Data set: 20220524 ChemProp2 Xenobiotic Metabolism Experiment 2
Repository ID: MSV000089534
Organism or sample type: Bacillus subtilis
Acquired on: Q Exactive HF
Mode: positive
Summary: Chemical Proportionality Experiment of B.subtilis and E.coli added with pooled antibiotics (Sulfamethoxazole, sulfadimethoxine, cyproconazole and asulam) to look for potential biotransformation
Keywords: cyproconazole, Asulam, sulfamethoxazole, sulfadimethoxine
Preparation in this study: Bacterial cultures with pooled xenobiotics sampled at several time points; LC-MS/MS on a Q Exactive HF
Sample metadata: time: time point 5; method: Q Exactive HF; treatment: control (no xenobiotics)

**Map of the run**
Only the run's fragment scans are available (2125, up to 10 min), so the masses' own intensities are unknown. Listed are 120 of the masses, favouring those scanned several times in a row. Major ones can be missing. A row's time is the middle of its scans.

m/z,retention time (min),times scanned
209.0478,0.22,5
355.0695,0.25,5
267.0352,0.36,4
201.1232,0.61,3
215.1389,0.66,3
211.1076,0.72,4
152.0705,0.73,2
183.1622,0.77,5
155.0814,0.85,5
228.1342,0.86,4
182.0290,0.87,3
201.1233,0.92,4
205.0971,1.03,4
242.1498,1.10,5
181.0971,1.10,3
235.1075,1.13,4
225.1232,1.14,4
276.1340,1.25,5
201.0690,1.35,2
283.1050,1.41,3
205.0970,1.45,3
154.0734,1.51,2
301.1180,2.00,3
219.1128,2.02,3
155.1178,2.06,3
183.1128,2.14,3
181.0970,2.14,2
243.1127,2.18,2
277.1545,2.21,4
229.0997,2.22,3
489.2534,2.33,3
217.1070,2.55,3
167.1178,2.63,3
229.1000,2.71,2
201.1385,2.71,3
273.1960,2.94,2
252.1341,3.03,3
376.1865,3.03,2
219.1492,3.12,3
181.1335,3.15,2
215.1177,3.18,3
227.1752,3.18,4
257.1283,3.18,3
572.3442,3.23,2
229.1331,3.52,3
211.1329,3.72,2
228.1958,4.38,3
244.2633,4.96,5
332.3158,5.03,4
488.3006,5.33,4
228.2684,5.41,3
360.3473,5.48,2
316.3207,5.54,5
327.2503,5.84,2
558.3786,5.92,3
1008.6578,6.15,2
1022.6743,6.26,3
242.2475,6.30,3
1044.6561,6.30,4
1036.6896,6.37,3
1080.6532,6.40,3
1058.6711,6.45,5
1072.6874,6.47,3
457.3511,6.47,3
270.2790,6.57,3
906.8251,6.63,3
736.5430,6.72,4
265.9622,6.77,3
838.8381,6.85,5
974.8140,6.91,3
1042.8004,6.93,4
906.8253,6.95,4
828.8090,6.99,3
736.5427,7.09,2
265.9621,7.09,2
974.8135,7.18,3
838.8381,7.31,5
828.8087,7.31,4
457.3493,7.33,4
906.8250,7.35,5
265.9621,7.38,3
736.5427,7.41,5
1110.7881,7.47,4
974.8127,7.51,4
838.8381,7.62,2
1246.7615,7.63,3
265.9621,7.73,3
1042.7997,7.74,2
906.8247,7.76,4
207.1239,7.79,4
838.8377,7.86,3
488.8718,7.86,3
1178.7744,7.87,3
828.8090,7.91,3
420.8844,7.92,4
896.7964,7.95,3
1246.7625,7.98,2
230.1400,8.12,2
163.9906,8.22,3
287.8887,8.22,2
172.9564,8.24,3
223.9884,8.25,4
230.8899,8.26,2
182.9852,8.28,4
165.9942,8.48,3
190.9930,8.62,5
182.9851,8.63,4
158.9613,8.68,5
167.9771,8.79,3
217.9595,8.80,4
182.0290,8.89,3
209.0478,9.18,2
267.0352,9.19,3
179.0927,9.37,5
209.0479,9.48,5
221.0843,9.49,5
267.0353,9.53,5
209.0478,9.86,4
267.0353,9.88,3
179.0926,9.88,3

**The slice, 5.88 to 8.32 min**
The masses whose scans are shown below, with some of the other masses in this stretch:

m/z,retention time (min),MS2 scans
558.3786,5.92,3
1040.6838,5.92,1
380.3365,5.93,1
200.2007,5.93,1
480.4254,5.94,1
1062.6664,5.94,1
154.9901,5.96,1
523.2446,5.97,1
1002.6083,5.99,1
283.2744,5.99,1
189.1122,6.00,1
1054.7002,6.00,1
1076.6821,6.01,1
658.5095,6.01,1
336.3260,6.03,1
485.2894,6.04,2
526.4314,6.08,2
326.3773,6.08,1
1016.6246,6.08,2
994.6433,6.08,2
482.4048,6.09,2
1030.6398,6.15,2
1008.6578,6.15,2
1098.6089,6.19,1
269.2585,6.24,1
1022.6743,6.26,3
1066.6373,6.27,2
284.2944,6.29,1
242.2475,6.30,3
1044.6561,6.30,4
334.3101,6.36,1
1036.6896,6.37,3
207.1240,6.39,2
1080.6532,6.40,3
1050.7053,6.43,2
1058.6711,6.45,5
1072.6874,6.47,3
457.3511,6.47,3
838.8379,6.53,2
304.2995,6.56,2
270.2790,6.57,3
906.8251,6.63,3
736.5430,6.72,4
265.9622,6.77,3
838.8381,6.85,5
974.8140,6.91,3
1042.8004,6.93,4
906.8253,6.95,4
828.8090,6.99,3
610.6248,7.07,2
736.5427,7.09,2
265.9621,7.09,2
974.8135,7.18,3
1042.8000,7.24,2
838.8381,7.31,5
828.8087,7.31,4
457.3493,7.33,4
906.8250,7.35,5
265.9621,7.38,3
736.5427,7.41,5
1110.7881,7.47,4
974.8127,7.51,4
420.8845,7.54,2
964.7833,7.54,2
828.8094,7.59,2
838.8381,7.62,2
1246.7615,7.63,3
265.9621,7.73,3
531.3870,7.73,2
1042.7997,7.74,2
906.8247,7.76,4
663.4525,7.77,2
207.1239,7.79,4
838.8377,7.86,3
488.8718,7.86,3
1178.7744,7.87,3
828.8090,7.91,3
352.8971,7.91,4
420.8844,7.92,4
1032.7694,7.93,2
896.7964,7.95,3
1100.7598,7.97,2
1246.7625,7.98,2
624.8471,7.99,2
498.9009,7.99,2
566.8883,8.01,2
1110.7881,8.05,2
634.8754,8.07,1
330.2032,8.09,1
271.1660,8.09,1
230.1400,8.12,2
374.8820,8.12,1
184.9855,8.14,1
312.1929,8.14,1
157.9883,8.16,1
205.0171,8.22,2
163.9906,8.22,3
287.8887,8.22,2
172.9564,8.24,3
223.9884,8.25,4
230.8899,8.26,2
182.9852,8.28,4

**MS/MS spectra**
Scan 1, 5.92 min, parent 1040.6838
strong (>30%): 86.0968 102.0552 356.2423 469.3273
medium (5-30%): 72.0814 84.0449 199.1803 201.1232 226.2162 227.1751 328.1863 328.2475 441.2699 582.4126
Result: Ion C52H94N7O14+, likely [M+H]+ of C52H93N7O14; structure open. Estimated probability 0.91. Class: Carboxylic acids and derivatives.
Assigned peaks: 469.3273 C25H45N2O6+; 356.2423 C17H32N4O4+•; 328.1863 C15H26N3O5+; 227.1751 C12H23N2O2+; 226.2162 C14H28NO+; 201.1232 C9H17N2O3+; 199.1803 C11H23N2O+; 102.0552 C4H8NO2+; 86.0968 C5H12N+; 84.0449 C4H6NO+; 72.0814 C4H10N+
Possible structures for C52H93N7O14 [M+H]+ (probability): 0.14 CC(C)CCCCCCCCC(O)CC(=O)NC(CCC(=O)O)C(=O)NC(CC(C)C)C(=O)NC(CC(C)C)C(=O)NC(C(=O)NC(CC(=O)O)C(=O)NC(CC(C)C)C(=O)NC(CC(C)C)C(=O)O)C(C)C; 0.08 Gageostatin A, CCC(C)CCCCCCCC(O)CC(=O)NC(CCC(=O)O)C(=O)NC(CC(C)C)C(=O)NC(CC(C)C)C(=O)NC(C(=O)NC(CC(=O)O)C(=O)NC(CC(C)C)C(=O)NC(CC(C)C)C(=O)O)C(C)C; 0.07 CCCCCCCCCCCC(O)CC(=O)NC(CCC(=O)O)C(=O)NC(CC(C)C)C(=O)NC(CC(C)C)C(=O)NC(C(=O)NC(CC(=O)O)C(=O)NC(CC(C)C)C(=O)NC(CC(C)C)C(=O)O)C(C)C; 0.71 none of these

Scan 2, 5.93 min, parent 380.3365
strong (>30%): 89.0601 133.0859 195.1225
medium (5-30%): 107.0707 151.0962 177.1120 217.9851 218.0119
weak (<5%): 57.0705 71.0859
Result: [M+NH4]+ of C20H42O5; a weak lead is 3,6,9,12-Tetraoxatetracosan-1-ol, CCCCCCCCCCCCOCCOCCOCCOCCO or something close to it. Estimated probability 0.69. Class: Organooxygen compounds.
Assigned peaks: 195.1225 C8H19O5+ loss of C12H27N; 151.0962 C6H15O4+; 107.0707 C4H11O3+; 57.0705 C4H9+

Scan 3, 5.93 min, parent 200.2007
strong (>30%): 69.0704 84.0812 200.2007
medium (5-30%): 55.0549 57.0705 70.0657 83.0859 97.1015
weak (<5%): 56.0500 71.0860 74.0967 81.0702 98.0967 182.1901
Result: Ion C12H26NO+, likely [M+H]+ of C12H25NO; structure open. Estimated probability 0.87.
Assigned peaks: 200.2007 C12H26NO+ precursor; 182.1901 C12H24N+ loss of H2O; 98.0967 C6H12N+ loss of C6H14O; 97.1015 C7H13+ loss of C5H13NO; 84.0812 C5H10N+ loss of C7H16O; 83.0859 C6H11+ loss of C6H15NO; 81.0702 C6H9+; 74.0967 C4H12N+ loss of C8H14O; 71.0860 C5H11+ loss of C7H15NO; 70.0657 C4H8N+ loss of C8H18O; 69.0704 C5H9+ loss of C7H17NO; 57.0705 C4H9+ loss of C8H17NO; 56.0500 C3H6N+ loss of C9H20O; 55.0549 C4H7+ loss of C8H19NO

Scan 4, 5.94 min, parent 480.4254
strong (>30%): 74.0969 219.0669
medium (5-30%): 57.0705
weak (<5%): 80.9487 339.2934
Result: Ion formula probably C26H58NO6+. Estimated probability 0.85. Class: Organooxygen compounds. A better scan would help confirm this.
Assigned peaks: 57.0705 C4H9+

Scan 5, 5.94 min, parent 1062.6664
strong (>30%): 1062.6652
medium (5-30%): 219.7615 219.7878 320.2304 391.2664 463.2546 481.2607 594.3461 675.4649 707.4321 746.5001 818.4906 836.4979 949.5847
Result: Appears at about the same time as scan 1, and the two masses fit one molecule, C52H93N7O14, as [M+H]+ there and [M+Na]+ here. [M+Na]+ of C52H93N7O14; a weak lead is CC(C)CCCCCCCCC(O)CC(=O)NC(CCC(=O)O)C(=O)NC(CC(C)C)C(=O)NC(CC(C)C)C(=O)NC(C(=O)NC(CC(=O)O)C(=O)NC(CC(C)C)C(=O)NC(CC(C)C)C(=O)O)C(C)C or something close to it. Estimated probability 0.51. Class: Carboxylic acids and derivatives.
Assigned peaks: 1062.6652 C52H93N7NaO14+ precursor; 391.2664 C16H35N6O5+

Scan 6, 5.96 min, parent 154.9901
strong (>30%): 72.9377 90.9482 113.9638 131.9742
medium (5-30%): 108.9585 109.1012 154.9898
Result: Reads as inorganic or metal-containing ion. Estimated probability 0.80.

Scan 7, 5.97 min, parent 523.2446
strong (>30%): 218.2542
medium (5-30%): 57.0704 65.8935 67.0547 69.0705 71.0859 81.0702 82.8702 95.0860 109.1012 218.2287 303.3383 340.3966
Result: By mass alone: 109.1012 C8H13+, 95.0860 C7H11+, 81.0702 C6H9+, 71.0859 C5H11+, 67.0547 C5H7+, 57.0704 C4H9+.

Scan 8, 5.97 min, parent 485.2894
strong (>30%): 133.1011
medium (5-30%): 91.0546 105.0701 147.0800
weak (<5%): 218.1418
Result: [M+H]+ of C29H40O6, probably CCCc1ccc(C2OC(C(O)CO)C3OC(c4ccc(CCC)cc4)OC(CCC)C3O2)cc1. Estimated probability 0.87. Class: Benzene and substituted derivatives.
Assigned peaks: 147.0800 C10H11O+; 133.1011 C10H13+; 105.0701 C8H9+; 91.0546 C7H7+ benzyl/tropylium
Possible structures for C29H40O6 [M+H]+ (probability): 0.87 CCCc1ccc(C2OC(C(O)CO)C3OC(c4ccc(CCC)cc4)OC(CCC)C3O2)cc1; 0.13 none of these

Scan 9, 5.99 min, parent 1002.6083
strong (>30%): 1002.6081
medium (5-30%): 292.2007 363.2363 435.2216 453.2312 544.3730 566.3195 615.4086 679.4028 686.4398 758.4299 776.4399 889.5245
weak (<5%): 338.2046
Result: Ion C49H85N7NaO13+, likely [M+Na]+ of C49H85N7O13; structure open. Estimated probability 0.81.
Assigned peaks: 1002.6081 C49H85N7NaO13+ precursor; 889.5245 C43H74N6NaO12+ loss of C6H11NO
Possible structures for C49H85N7O13 [M+Na]+ (probability): 0.09 CC(C)CCCCCCCC1CC(=O)NC(CCC(=O)O)C(=O)NC(CC(C)C)C(=O)NC(CC(C)C)C(=O)NC(C)C(=O)NC(CC(=O)O)C(=O)NC(CC(C)C)C(=O)NC(CC(C)C)C(=O)O1 (in silico); 0.08 CCC(C)CCCCCCC1CC(=O)NC(CCC(=O)O)C(=O)NC(CC(C)C)C(=O)NC(CC(C)C)C(=O)NC(C)C(=O)NC(CC(=O)O)C(=O)NC(CC(C)C)C(=O)NC(CC(C)C)C(=O)O1 (in silico); 0.83 none of these

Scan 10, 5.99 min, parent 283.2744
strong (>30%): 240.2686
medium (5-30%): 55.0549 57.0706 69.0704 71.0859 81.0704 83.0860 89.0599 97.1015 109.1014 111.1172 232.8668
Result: Ion C17H35N2O+, likely [M+H]+ of C17H34N2O; structure open. Estimated probability 0.80.
Assigned peaks: 240.2686 C16H34N+ loss of HNCO; 111.1172 C8H15+ loss of C9H20N2O; 109.1014 C8H13+ loss of C9H22N2O; 97.1015 C7H13+ loss of C10H22N2O; 83.0860 C6H11+; 81.0704 C6H9+; 71.0859 C5H11+; 69.0704 C5H9+; 57.0706 C4H9+; 55.0549 C4H7+
Possible structures for C17H34N2O [M+H]+ (probability): 0.44 [(Z)-hexadec-7-enyl]urea, CCCCCCCCC=CCCCCCCNC(N)=O; 0.56 none of these

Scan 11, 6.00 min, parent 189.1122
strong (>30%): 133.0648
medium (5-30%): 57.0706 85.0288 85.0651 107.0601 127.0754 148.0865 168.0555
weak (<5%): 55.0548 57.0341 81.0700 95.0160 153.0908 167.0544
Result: The ion is C9H17O4+.

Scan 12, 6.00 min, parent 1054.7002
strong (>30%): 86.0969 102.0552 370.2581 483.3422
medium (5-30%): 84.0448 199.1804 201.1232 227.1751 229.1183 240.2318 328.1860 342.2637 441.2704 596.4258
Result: [M+H]+ of C53H95N7O14; a weak lead is CCC(C)CCCCCCCCC(O)CC(=O)NC(CCC(=O)O)C(=O)NC(CC(C)C)C(=O)NC(CC(C)C)C(=O)NC(C(=O)NC(CC(=O)O)C(=O)NC(CC(C)C)C(=O)NC(CC(C)C)C(=O)O)C(C)C or something close to it. Estimated probability 0.52. Class: Carboxylic acids and derivatives.
Assigned peaks: 342.2637 C19H36NO4+; 240.2318 C15H30NO+; 229.1183 C10H17N2O4+; 227.1751 C12H23N2O2+; 201.1232 C9H17N2O3+; 199.1804 C11H23N2O+; 102.0552 C4H8NO2+; 86.0969 C5H12N+; 84.0448 C4H6NO+
Possible structures for C53H95N7O14 [M+H]+ (probability): 0.19 CCC(C)CCCCCCCCC(O)CC(=O)NC(CCC(=O)O)C(=O)NC(CC(C)C)C(=O)NC(CC(C)C)C(=O)NC(C(=O)NC(CC(=O)O)C(=O)NC(CC(C)C)C(=O)NC(CC(C)C)C(=O)O)C(C)C; 0.12 CC(C)CCCCCCCCCC(O)CC(=O)NC(CCC(=O)O)C(=O)NC(CC(C)C)C(=O)NC(CC(C)C)C(=O)NC(C(=O)NC(CC(=O)O)C(=O)NC(CC(C)C)C(=O)NC(CC(C)C)C(=O)O)C(C)C; 0.05 Gageostatin B, CCC(C)CC(C)CCCCCC(O)CC(=O)NC(CCC(=O)O)C(=O)NC(CC(C)C)C(=O)NC(CC(C)C)C(=O)NC(C(=O)NC(CC(=O)O)C(=O)NC(CC(C)C)C(=O)NC(CC(C)C)C(=O)O)C(C)C; 0.64 none of these

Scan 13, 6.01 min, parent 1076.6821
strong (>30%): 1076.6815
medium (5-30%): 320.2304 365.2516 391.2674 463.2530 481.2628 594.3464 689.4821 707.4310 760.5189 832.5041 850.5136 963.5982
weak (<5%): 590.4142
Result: Elutes with scan 12, and together they fit one molecule, C53H95N7O14, as [M+H]+ there and [M+Na]+ here. The ion is then C53H95N7NaO14+.
Assigned peaks: 1076.6815 C53H95N7NaO14+ precursor; 963.5982 C47H84N6NaO13+ loss of C6H11NO
Possible structures for C53H95N7O14 [M+Na]+ (probability): 0.14 CC(C)CCCCCCCCCC(O)CC(=O)NC(CCC(=O)O)C(=O)NC(CC(C)C)C(=O)NC(CC(C)C)C(=O)NC(C(=O)NC(CC(=O)O)C(=O)NC(CC(C)C)C(=O)NC(CC(C)C)C(=O)O)C(C)C; 0.13 CCC(C)CCCCCCCCC(O)CC(=O)NC(CCC(=O)O)C(=O)NC(CC(C)C)C(=O)NC(CC(C)C)C(=O)NC(C(=O)NC(CC(=O)O)C(=O)NC(CC(C)C)C(=O)NC(CC(C)C)C(=O)O)C(C)C; 0.03 Gageostatin B, CCC(C)CC(C)CCCCCC(O)CC(=O)NC(CCC(=O)O)C(=O)NC(CC(C)C)C(=O)NC(CC(C)C)C(=O)NC(C(=O)NC(CC(=O)O)C(=O)NC(CC(C)C)C(=O)NC(CC(C)C)C(=O)O)C(C)C; 0.70 none of these

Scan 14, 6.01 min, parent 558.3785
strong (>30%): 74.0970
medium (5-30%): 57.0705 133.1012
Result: Ranked ion formulas (unconfirmed): C33H52NO6+, score 0.90. If C33H52NO6+: fragments: 133.1012 C10H13+, 74.0970 C4H12N+, 57.0705 C4H9+.

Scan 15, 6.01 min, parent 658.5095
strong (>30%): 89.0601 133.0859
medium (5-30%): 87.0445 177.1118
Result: Ion C33H72NO11+, likely [M+NH4]+ of C33H68O11; structure open. Estimated probability 0.78.
Assigned peaks: 177.1118 C8H17O4+; 133.0859 C6H13O3+; 89.0601 C4H9O2+; 87.0445 C4H7O2+
Possible structures for C33H68O11 [M+NH4]+ (probability): 0.23 C13-Alcohol-10-ethoxylate, CCCCCCCCCCCCCOCCOCCOCCOCCOCCOCCOCCOCCOCCOCCO; 0.20 CCCCCCCCCCCC(C)OCCOCCOCCOCCOCCOCCOCCOCCOCCOCCO; 0.05 CC(C)CCCCCCCCCCOCCOCCOCCOCCOCCOCCOCCOCCOCCOCCO; 0.52 none of these

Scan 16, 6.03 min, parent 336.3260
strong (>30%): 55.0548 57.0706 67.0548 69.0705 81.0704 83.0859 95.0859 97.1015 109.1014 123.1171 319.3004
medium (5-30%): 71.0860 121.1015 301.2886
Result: A weak lead: FA 22:2 amide, C22H41NO, [M+H]+. Estimated probability 0.92.
Assigned peaks: 319.3004 C22H39O+ loss of NH3; 301.2886 C22H37+ loss of H2O + NH3; 123.1171 C9H15+; 121.1015 C9H13+; 109.1014 C8H13+; 97.1015 C7H13+; 95.0859 C7H11+; 83.0859 C6H11+; 81.0704 C6H9+; 71.0860 C5H11+; 69.0705 C5H9+; 67.0548 C5H7+; 57.0706 C4H9+; 55.0548 C4H7+

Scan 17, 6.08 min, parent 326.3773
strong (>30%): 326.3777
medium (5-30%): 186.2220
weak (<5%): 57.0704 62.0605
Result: The ion is C22H48N+. Estimated probability 0.92.
Assigned peaks: 326.3777 C22H48N+ precursor; 186.2220 C12H28N+ loss of C10H20; 57.0704 C4H9+
Possible structures for C22H48N [M]+ (probability): 0.47 Didecyl-dimethylammonium, CCCCCCCCCC[N+](C)(C)CCCCCCCCCC; 0.53 none of these

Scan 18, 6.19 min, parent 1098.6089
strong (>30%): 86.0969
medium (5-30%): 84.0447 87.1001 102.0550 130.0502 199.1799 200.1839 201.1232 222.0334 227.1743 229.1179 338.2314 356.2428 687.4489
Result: By mass alone: 130.0502 C5H8NO3+, 102.0550 C4H8NO2+, 86.0969 C5H12N+, 84.0447 C4H6NO+. Possible markers: 86.0969 (leucine or isoleucine immonium), 84.0447 (glutamate or glutamine fragment).

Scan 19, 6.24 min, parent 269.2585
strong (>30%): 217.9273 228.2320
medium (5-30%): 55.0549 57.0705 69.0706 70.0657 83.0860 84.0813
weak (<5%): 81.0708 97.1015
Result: The ion is C16H33N2O+. Estimated probability 0.99.
Assigned peaks: 228.2320 C14H30NO+ loss of C2H3N; 97.1015 C7H13+ loss of C9H20N2O; 84.0813 C5H10N+ loss of C11H23NO; 83.0860 C6H11+ loss of C10H22N2O; 70.0657 C4H8N+ loss of C12H25NO; 69.0706 C5H9+; 57.0705 C4H9+; 55.0549 C4H7+

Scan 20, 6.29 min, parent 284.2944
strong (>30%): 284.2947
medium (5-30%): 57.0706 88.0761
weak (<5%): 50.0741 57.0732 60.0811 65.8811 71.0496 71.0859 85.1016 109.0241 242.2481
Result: Ion C18H38NO+, likely [M+H]+ of C18H37NO; structure open. Estimated probability 0.89.
Assigned peaks: 284.2947 C18H38NO+ precursor; 242.2481 C15H32NO+ loss of C3H6; 88.0761 C4H10NO+ loss of C14H28; 85.1016 C6H13+ loss of C12H25NO; 71.0859 C5H11+; 71.0496 C4H7O+; 60.0811 C3H10N+; 57.0706 C4H9+
Possible structures for C18H37NO [M+H]+ (probability): 0.13 2-methyl-N-tetradecylpropanamide, CCCCCCCCCCCCCCNC(=O)C(C)C; 0.11 4-tetradecylmorpholine, CCCCCCCCCCCCCCN1CCOCC1; 0.04 N-tetradecylbutanamide, CCCCCCCCCCCCCCNC(=O)CCC; 0.72 none of these

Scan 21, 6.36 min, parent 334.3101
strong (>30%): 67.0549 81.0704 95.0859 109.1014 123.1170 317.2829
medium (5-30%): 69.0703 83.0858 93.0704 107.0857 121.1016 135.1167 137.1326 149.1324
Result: The ion is C22H40NO+. Estimated probability 1.00.
Assigned peaks: 149.1324 C11H17+ loss of C11H23NO; 137.1326 C10H17+ loss of C12H23NO; 135.1167 C10H15+ loss of C12H25NO; 123.1170 C9H15+; 121.1016 C9H13+; 109.1014 C8H13+; 107.0857 C8H11+; 95.0859 C7H11+; 93.0704 C7H9+; 83.0858 C6H11+; 81.0704 C6H9+; 69.0703 C5H9+; 67.0549 C5H7+

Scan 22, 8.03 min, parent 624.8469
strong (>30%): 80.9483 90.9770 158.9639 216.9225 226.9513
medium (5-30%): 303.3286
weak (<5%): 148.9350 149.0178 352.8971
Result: Reads as inorganic or metal-containing ion. Estimated probability 0.80.

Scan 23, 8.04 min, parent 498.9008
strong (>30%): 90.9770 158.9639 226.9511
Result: Reads as salt cluster ion. Estimated probability 0.96.

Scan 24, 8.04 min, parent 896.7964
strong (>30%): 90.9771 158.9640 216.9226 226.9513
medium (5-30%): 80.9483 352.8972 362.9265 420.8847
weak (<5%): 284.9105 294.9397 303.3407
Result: Probably not a sample metabolite as such: salt cluster ion, C12H12O24ClNa14+. Estimated probability 0.86.

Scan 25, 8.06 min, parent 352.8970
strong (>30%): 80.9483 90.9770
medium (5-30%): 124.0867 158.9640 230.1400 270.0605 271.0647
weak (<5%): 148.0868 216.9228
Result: Reads as inorganic or metal-containing ion. Estimated probability 0.80.

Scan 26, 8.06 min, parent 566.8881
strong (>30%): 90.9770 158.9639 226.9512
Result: Reads as salt cluster ion. Estimated probability 0.80.

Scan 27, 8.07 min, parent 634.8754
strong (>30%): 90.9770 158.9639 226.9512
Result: Reads as salt cluster ion. Estimated probability 0.80.

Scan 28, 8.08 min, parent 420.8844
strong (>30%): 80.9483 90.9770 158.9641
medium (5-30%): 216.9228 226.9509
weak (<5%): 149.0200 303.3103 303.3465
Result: Reads as inorganic or metal-containing ion. Estimated probability 0.80.

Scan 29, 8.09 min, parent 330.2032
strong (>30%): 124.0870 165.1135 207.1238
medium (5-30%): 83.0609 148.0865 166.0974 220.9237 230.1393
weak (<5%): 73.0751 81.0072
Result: Ranked ion formulas (unconfirmed): C16H24N7O+, score 0.17. By mass alone: 166.0974 C8H12N3O+, 165.1135 C8H13N4+, 124.0870 C6H10N3+, 83.0609 C4H7N2+.

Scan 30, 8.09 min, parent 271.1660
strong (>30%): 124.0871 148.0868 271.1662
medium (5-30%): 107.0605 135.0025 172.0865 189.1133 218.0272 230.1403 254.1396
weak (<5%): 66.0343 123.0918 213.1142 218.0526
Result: Ion formula probably C14H19N6+. Estimated probability 0.58.
Assigned peaks: 271.1662 C14H19N6+ precursor; 254.1396 C14H16N5+ loss of NH3; 230.1403 C12H16N5+ loss of C2H3N; 213.1142 C12H13N4+ loss of C2H6N2; 189.1133 C10H13N4+ loss of C4H6N2; 172.0865 C10H10N3+ loss of C4H9N3; 148.0868 C8H10N3+ loss of C6H9N3; 124.0871 C6H10N3+ loss of C8H9N3; 123.0918 C7H11N2+ loss of C7H8N4; 107.0605 C6H7N2+ loss of C8H12N4; 66.0343 C4H4N+

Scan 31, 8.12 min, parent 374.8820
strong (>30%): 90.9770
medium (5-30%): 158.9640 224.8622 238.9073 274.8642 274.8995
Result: Reads as inorganic or metal-containing ion. A better scan would help confirm this. Estimated probability 0.78.

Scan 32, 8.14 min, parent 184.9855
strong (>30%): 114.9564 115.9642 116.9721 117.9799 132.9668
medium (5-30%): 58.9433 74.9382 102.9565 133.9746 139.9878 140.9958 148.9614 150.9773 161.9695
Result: Reads as inorganic or metal-containing ion. Estimated probability 0.80.

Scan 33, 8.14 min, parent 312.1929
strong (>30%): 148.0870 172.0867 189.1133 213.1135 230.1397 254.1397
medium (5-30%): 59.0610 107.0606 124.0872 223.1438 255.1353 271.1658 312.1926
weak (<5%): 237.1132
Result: Ranked ion formulas (unconfirmed): C16H22N7+, score 0.25. By mass alone: 148.0870 C8H10N3+, 124.0872 C6H10N3+, 107.0606 C6H7N2+.

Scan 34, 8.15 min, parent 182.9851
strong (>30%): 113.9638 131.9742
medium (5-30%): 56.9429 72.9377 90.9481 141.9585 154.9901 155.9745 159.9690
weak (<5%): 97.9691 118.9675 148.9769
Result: Reads as inorganic or metal-containing ion. Estimated probability 0.80.

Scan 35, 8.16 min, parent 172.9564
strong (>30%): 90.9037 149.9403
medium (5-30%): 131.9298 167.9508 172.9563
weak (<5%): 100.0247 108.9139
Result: Reads as inorganic or metal-containing ion. Estimated probability 0.80.

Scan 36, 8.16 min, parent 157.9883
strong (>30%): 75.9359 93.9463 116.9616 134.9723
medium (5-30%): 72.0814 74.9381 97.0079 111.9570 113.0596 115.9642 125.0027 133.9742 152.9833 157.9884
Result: Reads as inorganic or metal-containing ion. Estimated probability 0.80.

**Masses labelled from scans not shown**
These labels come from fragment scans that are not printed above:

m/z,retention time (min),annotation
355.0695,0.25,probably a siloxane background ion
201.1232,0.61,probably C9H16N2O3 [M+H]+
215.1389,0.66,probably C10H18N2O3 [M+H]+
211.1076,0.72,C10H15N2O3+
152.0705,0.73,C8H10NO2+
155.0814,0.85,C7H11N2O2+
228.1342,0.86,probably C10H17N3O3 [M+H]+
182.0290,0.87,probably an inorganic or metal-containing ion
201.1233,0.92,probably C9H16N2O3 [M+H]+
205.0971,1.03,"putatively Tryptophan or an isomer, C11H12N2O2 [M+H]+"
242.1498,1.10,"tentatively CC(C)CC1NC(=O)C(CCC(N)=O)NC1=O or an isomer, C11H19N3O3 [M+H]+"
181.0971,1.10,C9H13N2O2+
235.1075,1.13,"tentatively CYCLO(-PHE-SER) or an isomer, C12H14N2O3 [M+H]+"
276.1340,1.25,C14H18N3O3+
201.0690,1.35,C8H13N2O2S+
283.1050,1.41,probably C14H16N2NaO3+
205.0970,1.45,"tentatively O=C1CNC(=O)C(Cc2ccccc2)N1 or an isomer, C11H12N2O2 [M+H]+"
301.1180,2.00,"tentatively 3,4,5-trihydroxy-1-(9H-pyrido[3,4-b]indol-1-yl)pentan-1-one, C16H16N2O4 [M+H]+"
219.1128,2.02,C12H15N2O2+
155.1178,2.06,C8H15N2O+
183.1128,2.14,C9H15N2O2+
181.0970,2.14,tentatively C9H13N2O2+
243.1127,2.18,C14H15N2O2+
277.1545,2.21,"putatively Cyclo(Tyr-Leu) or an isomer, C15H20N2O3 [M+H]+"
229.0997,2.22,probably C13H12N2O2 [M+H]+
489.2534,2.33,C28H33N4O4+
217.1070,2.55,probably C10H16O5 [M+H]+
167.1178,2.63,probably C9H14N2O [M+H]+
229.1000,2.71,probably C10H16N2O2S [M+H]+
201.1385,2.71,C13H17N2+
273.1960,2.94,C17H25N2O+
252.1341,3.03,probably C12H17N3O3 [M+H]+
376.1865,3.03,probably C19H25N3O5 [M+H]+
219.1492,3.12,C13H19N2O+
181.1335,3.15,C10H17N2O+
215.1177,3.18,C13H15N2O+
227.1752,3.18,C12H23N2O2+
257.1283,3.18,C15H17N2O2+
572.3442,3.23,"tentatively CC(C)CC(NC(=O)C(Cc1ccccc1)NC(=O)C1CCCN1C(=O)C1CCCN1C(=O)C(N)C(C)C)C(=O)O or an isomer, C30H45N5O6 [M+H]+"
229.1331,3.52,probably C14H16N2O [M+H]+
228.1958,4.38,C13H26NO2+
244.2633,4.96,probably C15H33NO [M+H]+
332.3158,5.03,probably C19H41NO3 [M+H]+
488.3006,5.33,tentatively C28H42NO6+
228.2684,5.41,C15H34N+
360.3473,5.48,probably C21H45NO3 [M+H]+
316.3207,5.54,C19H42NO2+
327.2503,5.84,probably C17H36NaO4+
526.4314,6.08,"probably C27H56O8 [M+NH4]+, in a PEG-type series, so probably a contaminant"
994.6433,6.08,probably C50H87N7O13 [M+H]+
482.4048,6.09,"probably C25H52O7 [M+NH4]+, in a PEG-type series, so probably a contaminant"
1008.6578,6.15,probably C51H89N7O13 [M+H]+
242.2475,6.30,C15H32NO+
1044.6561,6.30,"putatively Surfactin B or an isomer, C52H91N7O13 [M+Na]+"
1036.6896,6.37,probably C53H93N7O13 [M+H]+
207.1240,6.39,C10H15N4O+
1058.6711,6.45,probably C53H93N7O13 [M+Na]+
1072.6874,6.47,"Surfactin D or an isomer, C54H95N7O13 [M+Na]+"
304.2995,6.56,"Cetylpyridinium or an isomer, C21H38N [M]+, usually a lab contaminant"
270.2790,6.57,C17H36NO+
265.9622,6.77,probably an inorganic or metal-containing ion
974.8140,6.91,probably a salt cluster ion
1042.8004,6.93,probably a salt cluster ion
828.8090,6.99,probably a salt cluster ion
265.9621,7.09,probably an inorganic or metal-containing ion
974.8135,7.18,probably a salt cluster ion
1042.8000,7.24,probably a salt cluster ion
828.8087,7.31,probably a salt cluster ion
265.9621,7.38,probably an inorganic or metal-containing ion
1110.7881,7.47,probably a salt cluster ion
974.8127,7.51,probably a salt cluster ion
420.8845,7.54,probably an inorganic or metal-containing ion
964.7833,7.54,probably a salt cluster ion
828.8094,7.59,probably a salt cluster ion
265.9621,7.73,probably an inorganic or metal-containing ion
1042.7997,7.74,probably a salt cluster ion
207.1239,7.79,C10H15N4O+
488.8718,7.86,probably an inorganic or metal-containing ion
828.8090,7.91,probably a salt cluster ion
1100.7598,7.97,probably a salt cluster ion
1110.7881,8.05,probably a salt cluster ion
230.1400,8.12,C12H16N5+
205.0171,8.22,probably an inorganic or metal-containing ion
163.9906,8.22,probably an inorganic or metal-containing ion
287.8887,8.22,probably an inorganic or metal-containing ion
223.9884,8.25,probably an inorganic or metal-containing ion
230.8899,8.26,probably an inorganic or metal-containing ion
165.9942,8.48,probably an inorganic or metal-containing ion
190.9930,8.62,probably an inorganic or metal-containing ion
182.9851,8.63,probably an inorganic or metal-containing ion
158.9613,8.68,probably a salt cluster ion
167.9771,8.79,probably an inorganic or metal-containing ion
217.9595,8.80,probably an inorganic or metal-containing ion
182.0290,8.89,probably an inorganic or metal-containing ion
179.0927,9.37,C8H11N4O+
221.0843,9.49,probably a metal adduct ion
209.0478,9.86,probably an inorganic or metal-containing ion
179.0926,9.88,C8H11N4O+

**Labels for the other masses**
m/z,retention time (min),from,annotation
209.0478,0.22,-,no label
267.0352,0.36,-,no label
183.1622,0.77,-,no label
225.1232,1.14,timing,probably [M+H-NH3]+ of the molecule that gives 242.1498 (tentatively CC(C)CC1NC(=O)C(CCC(N)=O)NC1=O or an isomer)
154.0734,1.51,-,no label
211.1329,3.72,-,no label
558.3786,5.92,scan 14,no label
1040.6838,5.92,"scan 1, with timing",probably [M+H]+ of the molecule that gives 1062.6664 (C52H93N7O14)
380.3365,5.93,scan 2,"tentatively 3,6,9,12-Tetraoxatetracosan-1-ol or an isomer, C20H42O5 [M+NH4]+, usually a lab contaminant"
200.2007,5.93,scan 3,probably C12H25NO [M+H]+
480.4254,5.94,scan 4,tentatively C26H58NO6+
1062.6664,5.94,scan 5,"tentatively CC(C)CCCCCCCCC(O)CC(=O)NC(CCC(=O)O)C(=O)NC(CC(C)C)C(=O)NC(CC(C)C)C(=O)NC(C(=O)NC(CC(=O)O)C(=O)NC(CC(C)C)C(=O)NC(CC(C)C)C(=O)O)C(C)C or an isomer, C52H93N7O14 [M+Na]+"
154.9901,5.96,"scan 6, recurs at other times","probably an inorganic or metal-containing ion (perhaps background, or a peak's tail)"
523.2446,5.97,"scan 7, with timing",probably [M+K]+ of the molecule that gives 485.2894 (C29H40O6)
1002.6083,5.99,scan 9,probably C49H85N7O13 [M+Na]+
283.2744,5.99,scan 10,probably C17H34N2O [M+H]+
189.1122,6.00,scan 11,probably C9H17O4+
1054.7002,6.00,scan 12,"tentatively CCC(C)CCCCCCCCC(O)CC(=O)NC(CCC(=O)O)C(=O)NC(CC(C)C)C(=O)NC(CC(C)C)C(=O)NC(C(=O)NC(CC(=O)O)C(=O)NC(CC(C)C)C(=O)NC(CC(C)C)C(=O)O)C(C)C or an isomer, C53H95N7O14 [M+H]+"
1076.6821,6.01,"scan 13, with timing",probably [M+Na]+ of the molecule that gives 1054.7002 (C53H95N7O14)
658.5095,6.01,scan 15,probably C33H68O11 [M+NH4]+
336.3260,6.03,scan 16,"tentatively FA 22:2 amide, C22H41NO [M+H]+, usually a lab contaminant"
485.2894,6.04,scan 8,"likely CCCc1ccc(C2OC(C(O)CO)C3OC(c4ccc(CCC)cc4)OC(CCC)C3O2)cc1, C29H40O6 [M+H]+"
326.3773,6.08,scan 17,C22H48N+
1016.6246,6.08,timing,probably [M+Na]+ of the molecule that gives 994.6433 (C50H87N7O13)
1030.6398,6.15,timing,probably [M+Na]+ of the molecule that gives 1008.6578 (C51H89N7O13)
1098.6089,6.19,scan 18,no label
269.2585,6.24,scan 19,C16H33N2O+
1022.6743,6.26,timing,probably [M+H]+ of the molecule that gives 1044.6561 (putatively Surfactin B or an isomer)
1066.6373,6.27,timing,probably [M+2Na-H]+ of the molecule that gives 1044.6561 (putatively Surfactin B or an isomer)
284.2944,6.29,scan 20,probably C18H37NO [M+H]+
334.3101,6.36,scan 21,C22H40NO+
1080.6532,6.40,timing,probably [M+2Na-H]+ of the molecule that gives 1036.6896 (C53H93N7O13)
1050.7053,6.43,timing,probably [M+H]+ of the molecule that gives 1072.6874 (Surfactin D or an isomer)
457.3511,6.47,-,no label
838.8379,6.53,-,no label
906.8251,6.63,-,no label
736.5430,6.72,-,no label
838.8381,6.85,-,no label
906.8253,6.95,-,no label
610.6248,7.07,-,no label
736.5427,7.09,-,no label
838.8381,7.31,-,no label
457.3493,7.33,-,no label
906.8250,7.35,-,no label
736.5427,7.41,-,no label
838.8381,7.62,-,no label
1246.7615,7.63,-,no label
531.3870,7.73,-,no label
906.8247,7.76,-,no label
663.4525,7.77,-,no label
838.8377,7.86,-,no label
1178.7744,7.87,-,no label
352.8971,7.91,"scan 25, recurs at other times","probably an inorganic or metal-containing ion (perhaps background, or a peak's tail)"
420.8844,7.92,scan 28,probably an inorganic or metal-containing ion
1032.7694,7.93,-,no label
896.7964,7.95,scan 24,probably a salt cluster ion
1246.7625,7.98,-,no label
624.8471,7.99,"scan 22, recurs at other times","probably an inorganic or metal-containing ion (perhaps background, or a peak's tail)"
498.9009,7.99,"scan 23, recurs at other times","probably a salt cluster ion (perhaps background, or a peak's tail)"
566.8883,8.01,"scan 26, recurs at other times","probably a salt cluster ion (perhaps background, or a peak's tail)"
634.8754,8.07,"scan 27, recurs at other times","probably a salt cluster ion (perhaps background, or a peak's tail)"
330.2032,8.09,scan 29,no label
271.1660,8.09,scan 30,tentatively C14H19N6+
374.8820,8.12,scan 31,probably an inorganic or metal-containing ion
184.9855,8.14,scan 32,probably an inorganic or metal-containing ion
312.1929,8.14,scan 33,no label
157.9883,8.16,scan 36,probably an inorganic or metal-containing ion
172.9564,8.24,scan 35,probably an inorganic or metal-containing ion
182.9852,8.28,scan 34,probably an inorganic or metal-containing ion
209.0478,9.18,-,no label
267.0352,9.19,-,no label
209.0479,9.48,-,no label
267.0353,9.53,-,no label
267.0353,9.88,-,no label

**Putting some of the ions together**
- At 1.10 min, 2 masses probably come from one molecule, tentatively CC(C)CC1NC(=O)C(CCC(N)=O)NC1=O or an isomer (C11H19N3O3): 242.1498 [M+H]+ and 225.1232 [M+H-NH3]+.
- At 5.94 min, 2 masses probably come from one molecule, tentatively CC(C)CCCCCCCCC(O)CC(=O)NC(CCC(=O)O)C(=O)NC(CC(C)C)C(=O)NC(CC(C)C)C(=O)NC(C(=O)NC(CC(=O)O)C(=O)NC(CC(C)C)C(=O)NC(CC(C)C)C(=O)O)C(C)C or an isomer (C52H93N7O14): 1062.6664 [M+Na]+ and 1040.6838 [M+H]+.
- At 6.00 min, 2 masses probably come from one molecule, tentatively CCC(C)CCCCCCCCC(O)CC(=O)NC(CCC(=O)O)C(=O)NC(CC(C)C)C(=O)NC(CC(C)C)C(=O)NC(C(=O)NC(CC(=O)O)C(=O)NC(CC(C)C)C(=O)NC(CC(C)C)C(=O)O)C(C)C or an isomer (C53H95N7O14): 1054.7002 [M+H]+ and 1076.6821 [M+Na]+.
- At 6.04 min, 2 masses probably come from one molecule, likely CCCc1ccc(C2OC(C(O)CO)C3OC(c4ccc(CCC)cc4)OC(CCC)C3O2)cc1 (C29H40O6): 485.2894 [M+H]+ and 523.2446 [M+K]+.
- At 6.08 min, 2 masses probably come from one molecule, C50H87N7O13: 994.6433 [M+H]+ and 1016.6246 [M+Na]+.
- At 6.15 min, 2 masses probably come from one molecule, C51H89N7O13: 1008.6578 [M+H]+ and 1030.6398 [M+Na]+.
- At 6.30 min, 3 masses probably come from one molecule, putatively Surfactin B or an isomer (C52H91N7O13): 1044.6561 [M+Na]+, 1022.6743 [M+H]+ and 1066.6373 [M+2Na-H]+.
- At 6.37 min, 2 masses probably come from one molecule, C53H93N7O13: 1036.6896 [M+H]+ and 1080.6532 [M+2Na-H]+.
- At 6.47 min, 2 masses probably come from one molecule, Surfactin D or an isomer (C54H95N7O13): 1072.6874 [M+Na]+ and 1050.7053 [M+H]+.